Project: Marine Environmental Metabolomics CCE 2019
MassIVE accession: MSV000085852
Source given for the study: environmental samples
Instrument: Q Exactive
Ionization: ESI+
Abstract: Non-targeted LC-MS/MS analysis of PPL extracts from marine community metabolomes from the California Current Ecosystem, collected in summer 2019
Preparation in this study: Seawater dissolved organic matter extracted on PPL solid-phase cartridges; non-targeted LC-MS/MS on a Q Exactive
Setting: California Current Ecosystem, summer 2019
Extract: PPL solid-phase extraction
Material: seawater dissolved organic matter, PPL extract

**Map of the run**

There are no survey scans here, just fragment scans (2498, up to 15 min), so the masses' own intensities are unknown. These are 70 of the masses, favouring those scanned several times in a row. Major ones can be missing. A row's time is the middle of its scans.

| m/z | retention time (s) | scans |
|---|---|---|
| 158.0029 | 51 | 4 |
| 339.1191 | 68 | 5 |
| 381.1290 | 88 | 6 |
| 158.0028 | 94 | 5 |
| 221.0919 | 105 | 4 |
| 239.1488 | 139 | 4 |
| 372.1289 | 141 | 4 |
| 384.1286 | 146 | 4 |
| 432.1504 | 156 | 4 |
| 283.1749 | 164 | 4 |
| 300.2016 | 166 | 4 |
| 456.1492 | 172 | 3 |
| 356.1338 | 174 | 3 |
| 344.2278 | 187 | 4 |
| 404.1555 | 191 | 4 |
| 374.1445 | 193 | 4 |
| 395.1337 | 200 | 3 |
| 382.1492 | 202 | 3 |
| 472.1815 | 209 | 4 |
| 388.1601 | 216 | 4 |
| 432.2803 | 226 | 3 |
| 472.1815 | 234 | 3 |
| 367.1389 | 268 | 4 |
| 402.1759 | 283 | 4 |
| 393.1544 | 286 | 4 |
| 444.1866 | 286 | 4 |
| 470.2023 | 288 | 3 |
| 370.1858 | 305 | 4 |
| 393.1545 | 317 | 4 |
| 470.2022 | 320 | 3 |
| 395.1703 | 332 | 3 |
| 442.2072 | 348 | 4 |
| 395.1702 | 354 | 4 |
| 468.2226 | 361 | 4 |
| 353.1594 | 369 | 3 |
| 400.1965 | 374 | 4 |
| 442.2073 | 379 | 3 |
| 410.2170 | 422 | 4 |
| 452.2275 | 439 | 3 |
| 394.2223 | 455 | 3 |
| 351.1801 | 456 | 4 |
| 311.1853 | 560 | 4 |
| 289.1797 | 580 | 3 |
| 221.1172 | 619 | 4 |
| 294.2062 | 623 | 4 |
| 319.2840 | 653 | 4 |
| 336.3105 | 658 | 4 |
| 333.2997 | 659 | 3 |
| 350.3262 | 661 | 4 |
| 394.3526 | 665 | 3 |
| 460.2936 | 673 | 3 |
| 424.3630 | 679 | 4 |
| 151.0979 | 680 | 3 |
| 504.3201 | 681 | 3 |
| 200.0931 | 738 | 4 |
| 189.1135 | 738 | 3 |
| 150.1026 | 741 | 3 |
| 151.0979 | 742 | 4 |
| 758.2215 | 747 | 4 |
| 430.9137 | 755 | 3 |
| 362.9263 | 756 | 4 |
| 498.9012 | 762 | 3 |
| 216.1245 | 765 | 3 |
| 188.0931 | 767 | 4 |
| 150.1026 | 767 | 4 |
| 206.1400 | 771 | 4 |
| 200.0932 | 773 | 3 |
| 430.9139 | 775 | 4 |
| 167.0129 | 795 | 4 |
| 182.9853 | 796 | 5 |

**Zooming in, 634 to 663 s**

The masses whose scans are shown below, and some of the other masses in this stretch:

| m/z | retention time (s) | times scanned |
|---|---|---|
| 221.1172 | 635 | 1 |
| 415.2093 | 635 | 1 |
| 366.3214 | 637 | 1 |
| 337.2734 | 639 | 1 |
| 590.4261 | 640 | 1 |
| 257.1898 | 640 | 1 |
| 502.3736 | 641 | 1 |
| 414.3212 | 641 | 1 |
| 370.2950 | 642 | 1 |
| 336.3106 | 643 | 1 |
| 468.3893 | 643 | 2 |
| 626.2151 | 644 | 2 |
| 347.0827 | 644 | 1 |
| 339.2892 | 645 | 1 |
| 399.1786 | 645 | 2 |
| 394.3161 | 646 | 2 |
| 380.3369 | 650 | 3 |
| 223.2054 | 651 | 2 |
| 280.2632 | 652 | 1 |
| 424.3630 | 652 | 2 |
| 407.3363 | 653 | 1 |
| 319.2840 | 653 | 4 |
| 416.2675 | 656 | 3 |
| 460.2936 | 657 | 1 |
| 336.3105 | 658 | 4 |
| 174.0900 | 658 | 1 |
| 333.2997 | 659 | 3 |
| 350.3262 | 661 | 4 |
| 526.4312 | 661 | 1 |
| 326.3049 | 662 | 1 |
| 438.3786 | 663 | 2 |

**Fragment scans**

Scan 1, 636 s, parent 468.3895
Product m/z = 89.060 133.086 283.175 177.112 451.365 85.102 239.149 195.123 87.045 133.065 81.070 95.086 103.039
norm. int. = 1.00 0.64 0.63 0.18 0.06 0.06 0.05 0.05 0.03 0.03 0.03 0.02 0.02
C24H54NO7+; most likely C24H50O7 as [M+NH4]+. No structure assigned. Likely class: Organooxygen compounds.
Fragment ions:
  85.102: C6H13+
  195.123: C8H19O5+
  239.149: C10H23O6+
  283.175: C12H27O7+
  451.365: C24H51O7+ (NH3 lost)
Possible structures for C24H50O7 [M+NH4]+ (probability):
  Hexaethylene glycol monododecyl ether, CCCCCCCCCCCCOCCOCCOCCOCCOCCOCCO, p=38%
  CCCCCCCCCCC(C)OCCOCCOCCOCCOCCOCCO (in silico), p=5%
  other, p=57%

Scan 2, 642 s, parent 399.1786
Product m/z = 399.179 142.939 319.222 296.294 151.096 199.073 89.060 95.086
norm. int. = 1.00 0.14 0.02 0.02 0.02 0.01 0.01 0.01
Ion formula probably C21H28NaO6+. This scan alone may not settle the call.

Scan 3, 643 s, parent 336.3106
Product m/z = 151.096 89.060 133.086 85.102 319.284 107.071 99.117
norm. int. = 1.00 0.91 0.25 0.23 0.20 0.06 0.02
Likely Triethylene Glycol Monododecyl Ether, CCCCCCCCCCCCOCCOCCOCCO or a close isomer (C18H38O4, [M+NH4]+). Likely class: Organooxygen compounds.
Fragment ions:
  85.102: C6H13+
  107.071: C4H11O3+
  151.096: C6H15O4+

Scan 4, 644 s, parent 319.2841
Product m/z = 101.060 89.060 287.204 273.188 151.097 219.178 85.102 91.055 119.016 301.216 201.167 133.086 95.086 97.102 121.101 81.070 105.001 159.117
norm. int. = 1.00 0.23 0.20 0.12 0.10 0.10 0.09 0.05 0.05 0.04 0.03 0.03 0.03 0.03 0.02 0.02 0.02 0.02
Likely Triethylene Glycol Monododecyl Ether, CCCCCCCCCCCCOCCOCCOCCO or a close isomer (C18H38O4, [M+H]+).
Fragment ions:
  85.102: C6H13+
  91.055: C7H7+
  101.060: C5H9O2+
  151.097: C6H15O4+

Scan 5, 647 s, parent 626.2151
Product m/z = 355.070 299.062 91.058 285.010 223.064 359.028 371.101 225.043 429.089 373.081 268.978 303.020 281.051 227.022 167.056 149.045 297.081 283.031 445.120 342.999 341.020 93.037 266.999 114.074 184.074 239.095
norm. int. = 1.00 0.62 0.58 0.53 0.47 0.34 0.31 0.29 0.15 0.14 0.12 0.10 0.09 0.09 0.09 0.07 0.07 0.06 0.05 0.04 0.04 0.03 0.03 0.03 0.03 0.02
Reads as siloxane background ion.

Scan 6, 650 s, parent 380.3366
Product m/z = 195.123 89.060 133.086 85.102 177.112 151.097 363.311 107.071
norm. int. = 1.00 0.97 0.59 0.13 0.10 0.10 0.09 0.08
Tentatively 3,6,9,12-Tetraoxatetracosan-1-ol, CCCCCCCCCCCCOCCOCCOCCOCCO or a related isomer (C20H42O5, [M+NH4]+).
Fragment ions:
  85.102: C6H13+
  107.071: C4H11O3+
  151.097: C6H15O4+
  195.123: C8H19O5+
  363.311: C20H43O5+ (NH3 lost)

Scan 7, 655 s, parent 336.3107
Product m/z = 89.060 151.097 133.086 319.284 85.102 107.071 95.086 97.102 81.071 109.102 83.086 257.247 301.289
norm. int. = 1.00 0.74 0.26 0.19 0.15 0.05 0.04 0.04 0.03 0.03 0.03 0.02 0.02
Elutes with scan 4, and together they fit one molecule, C18H38O4, as [M+H]+ there and [M+NH4]+ here. Likely Triethylene Glycol Monododecyl Ether, CCCCCCCCCCCCOCCOCCOCCO or a close isomer (C18H38O4, [M+NH4]+).
Fragment ions:
  85.102: C6H13+
  95.086: C7H11+
  107.071: C4H11O3+
  151.097: C6H15O4+

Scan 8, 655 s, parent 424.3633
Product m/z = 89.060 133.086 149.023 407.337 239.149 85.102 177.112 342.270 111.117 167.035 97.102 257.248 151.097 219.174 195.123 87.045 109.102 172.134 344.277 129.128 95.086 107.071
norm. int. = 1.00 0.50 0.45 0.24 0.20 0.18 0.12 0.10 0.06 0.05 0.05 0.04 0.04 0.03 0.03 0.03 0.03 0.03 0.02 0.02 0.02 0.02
Tentatively Laureth-5, CCCCCCCCCCCCOCCOCCOCCOCCOCCO or a related isomer (C22H46O6, [M+NH4]+). Likely class: Organooxygen compounds.
Fragment ions:
  85.102: C6H13+
  97.102: C7H13+
  111.117: C8H15+
  239.149: C10H23O6+

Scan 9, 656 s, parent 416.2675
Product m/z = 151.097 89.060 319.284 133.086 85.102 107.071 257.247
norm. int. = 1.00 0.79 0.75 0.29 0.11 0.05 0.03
Likely 2-[2-(2-dodecoxyethoxy)ethoxy]ethyl hydrogen sulfate, CCCCCCCCCCCCOCCOCCOCCOS(=O)(=O)O or a close isomer (C18H38O7S, [M+NH4]+).
Fragment ions:
  85.102: C6H13+
  89.060: C4H9O2+
  107.071: C4H11O3+
  133.086: C6H13O3+
  151.097: C6H15O4+

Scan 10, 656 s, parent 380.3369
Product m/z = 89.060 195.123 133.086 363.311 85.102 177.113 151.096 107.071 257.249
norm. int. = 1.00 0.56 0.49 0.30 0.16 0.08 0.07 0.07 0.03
Likely 3,6,9,12-Tetraoxatetracosan-1-ol, CCCCCCCCCCCCOCCOCCOCCOCCO or a close isomer (C20H42O5, [M+NH4]+). Likely class: Organooxygen compounds.
Fragment ions:
  85.102: C6H13+
  107.071: C4H11O3+
  151.096: C6H15O4+
  195.123: C8H19O5+
  363.311: C20H43O5+ (NH3 lost)

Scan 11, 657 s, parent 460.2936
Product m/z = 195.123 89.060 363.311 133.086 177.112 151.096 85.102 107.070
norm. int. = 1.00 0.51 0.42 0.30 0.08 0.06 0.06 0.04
Likely CCCCCCCCCCCCOCCOCCOCCOCCOS(=O)(=O)O or a close isomer (C20H42O8S, [M+NH4]+). Likely class: Organic sulfuric acids and derivatives.
Fragment ions:
  85.102: C6H13+
  89.060: C4H9O2+
  133.086: C6H13O3+
  151.096: C6H15O4+
  177.112: C8H17O4+
  195.123: C8H19O5+

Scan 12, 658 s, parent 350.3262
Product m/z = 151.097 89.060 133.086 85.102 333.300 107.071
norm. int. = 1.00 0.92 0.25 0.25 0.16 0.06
Tentatively 2-[2-(2-tridecoxyethoxy)ethoxy]ethanol, CCCCCCCCCCCCCOCCOCCOCCO or a related isomer (C19H40O4, [M+NH4]+). Likely class: Organooxygen compounds.
Fragment ions:
  85.102: C6H13+
  107.071: C4H11O3+
  151.097: C6H15O4+

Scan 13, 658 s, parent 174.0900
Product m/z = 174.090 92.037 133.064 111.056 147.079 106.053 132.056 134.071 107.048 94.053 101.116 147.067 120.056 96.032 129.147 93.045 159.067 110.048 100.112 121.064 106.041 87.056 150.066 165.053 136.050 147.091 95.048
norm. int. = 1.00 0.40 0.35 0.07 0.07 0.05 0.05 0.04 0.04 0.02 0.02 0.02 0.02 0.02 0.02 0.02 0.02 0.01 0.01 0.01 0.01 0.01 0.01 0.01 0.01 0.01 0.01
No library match. Formula: undetermined. Precursor loses HCN to 147.079. By mass alone: 132.056 C7H6N3+.

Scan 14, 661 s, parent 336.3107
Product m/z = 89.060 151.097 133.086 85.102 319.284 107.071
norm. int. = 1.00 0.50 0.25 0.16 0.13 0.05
This mass peaks at the same time as that of scan 4, and the two masses fit one molecule, C18H38O4, as [M+H]+ there and [M+NH4]+ here. Likely Triethylene Glycol Monododecyl Ether, CCCCCCCCCCCCOCCOCCOCCO or a close isomer (C18H38O4, [M+NH4]+). Likely class: Organooxygen compounds.
Fragment ions:
  85.102: C6H13+
  107.071: C4H11O3+
  151.097: C6H15O4+
  319.284: C18H39O4+ (NH3 lost)

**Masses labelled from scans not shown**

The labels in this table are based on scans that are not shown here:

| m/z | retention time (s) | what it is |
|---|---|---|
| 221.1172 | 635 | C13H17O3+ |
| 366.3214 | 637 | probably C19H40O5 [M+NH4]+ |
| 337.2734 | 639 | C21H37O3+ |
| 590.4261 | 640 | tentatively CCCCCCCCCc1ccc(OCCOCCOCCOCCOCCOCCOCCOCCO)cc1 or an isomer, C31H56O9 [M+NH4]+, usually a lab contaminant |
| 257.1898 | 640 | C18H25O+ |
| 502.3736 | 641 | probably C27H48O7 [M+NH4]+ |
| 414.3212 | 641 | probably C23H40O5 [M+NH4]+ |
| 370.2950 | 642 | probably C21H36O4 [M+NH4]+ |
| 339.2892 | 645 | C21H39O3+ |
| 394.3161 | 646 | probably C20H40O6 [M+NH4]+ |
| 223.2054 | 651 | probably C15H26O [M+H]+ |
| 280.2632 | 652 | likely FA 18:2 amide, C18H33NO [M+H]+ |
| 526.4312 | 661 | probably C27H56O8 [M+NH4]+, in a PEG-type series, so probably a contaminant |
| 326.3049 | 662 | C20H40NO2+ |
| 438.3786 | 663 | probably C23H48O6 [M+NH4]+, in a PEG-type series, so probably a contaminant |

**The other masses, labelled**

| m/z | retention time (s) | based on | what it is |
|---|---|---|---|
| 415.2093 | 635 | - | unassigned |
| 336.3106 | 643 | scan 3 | likely Triethylene Glycol Monododecyl Ether or an isomer, C18H38O4 [M+NH4]+, usually a lab contaminant |
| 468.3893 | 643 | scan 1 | probably C24H50O7 [M+NH4]+, in a PEG-type series, so probably a contaminant |
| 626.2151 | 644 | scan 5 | probably a siloxane background ion |
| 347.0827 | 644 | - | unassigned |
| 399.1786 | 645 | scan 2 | tentatively C21H28NaO6+ |
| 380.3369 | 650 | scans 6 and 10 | likely 3,6,9,12-Tetraoxatetracosan-1-ol or an isomer, C20H42O5 [M+NH4]+, usually a lab contaminant |
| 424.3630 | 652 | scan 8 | tentatively Laureth-5 or an isomer, C22H46O6 [M+NH4]+, usually a lab contaminant |
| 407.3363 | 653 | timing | probably [M+H]+ of the molecule that gives 424.3630 (tentatively Laureth-5 or an isomer), usually a lab contaminant |
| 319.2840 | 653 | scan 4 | likely Triethylene Glycol Monododecyl Ether or an isomer, C18H38O4 [M+H]+, usually a lab contaminant |
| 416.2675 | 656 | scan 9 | likely 2-[2-(2-dodecoxyethoxy)ethoxy]ethyl hydrogen sulfate or an isomer, C18H38O7S [M+NH4]+, usually a lab contaminant |
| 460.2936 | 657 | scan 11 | likely CCCCCCCCCCCCOCCOCCOCCOCCOS(=O)(=O)O or an isomer, C20H42O8S [M+NH4]+, usually a lab contaminant |
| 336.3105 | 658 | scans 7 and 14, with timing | probably [M+NH4]+ of the molecule that gives 319.2840 (likely Triethylene Glycol Monododecyl Ether or an isomer), usually a lab contaminant |
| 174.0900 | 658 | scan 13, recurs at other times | unassigned (perhaps background, or a peak's tail) |
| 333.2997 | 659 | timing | probably [M+H]+ of the molecule that gives 350.3262 (tentatively 2-[2-(2-tridecoxyethoxy)ethoxy]ethanol or an isomer), usually a lab contaminant |
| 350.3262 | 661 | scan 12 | tentatively 2-[2-(2-tridecoxyethoxy)ethoxy]ethanol or an isomer, C19H40O4 [M+NH4]+, usually a lab contaminant |

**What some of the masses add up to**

- At 652 s, 2 masses probably come from one molecule, tentatively Laureth-5 or an isomer (C22H46O6), usually a lab contaminant: 424.3630 [M+NH4]+ and 407.3363 [M+H]+.
- At 653 s, 2 masses probably come from one molecule, likely Triethylene Glycol Monododecyl Ether or an isomer (C18H38O4), usually a lab contaminant: 319.2840 [M+H]+ and 336.3105 [M+NH4]+.
- At 661 s, 2 masses probably come from one molecule, tentatively 2-[2-(2-tridecoxyethoxy)ethoxy]ethanol or an isomer (C19H40O4), usually a lab contaminant: 350.3262 [M+NH4]+ and 333.2997 [M+H]+.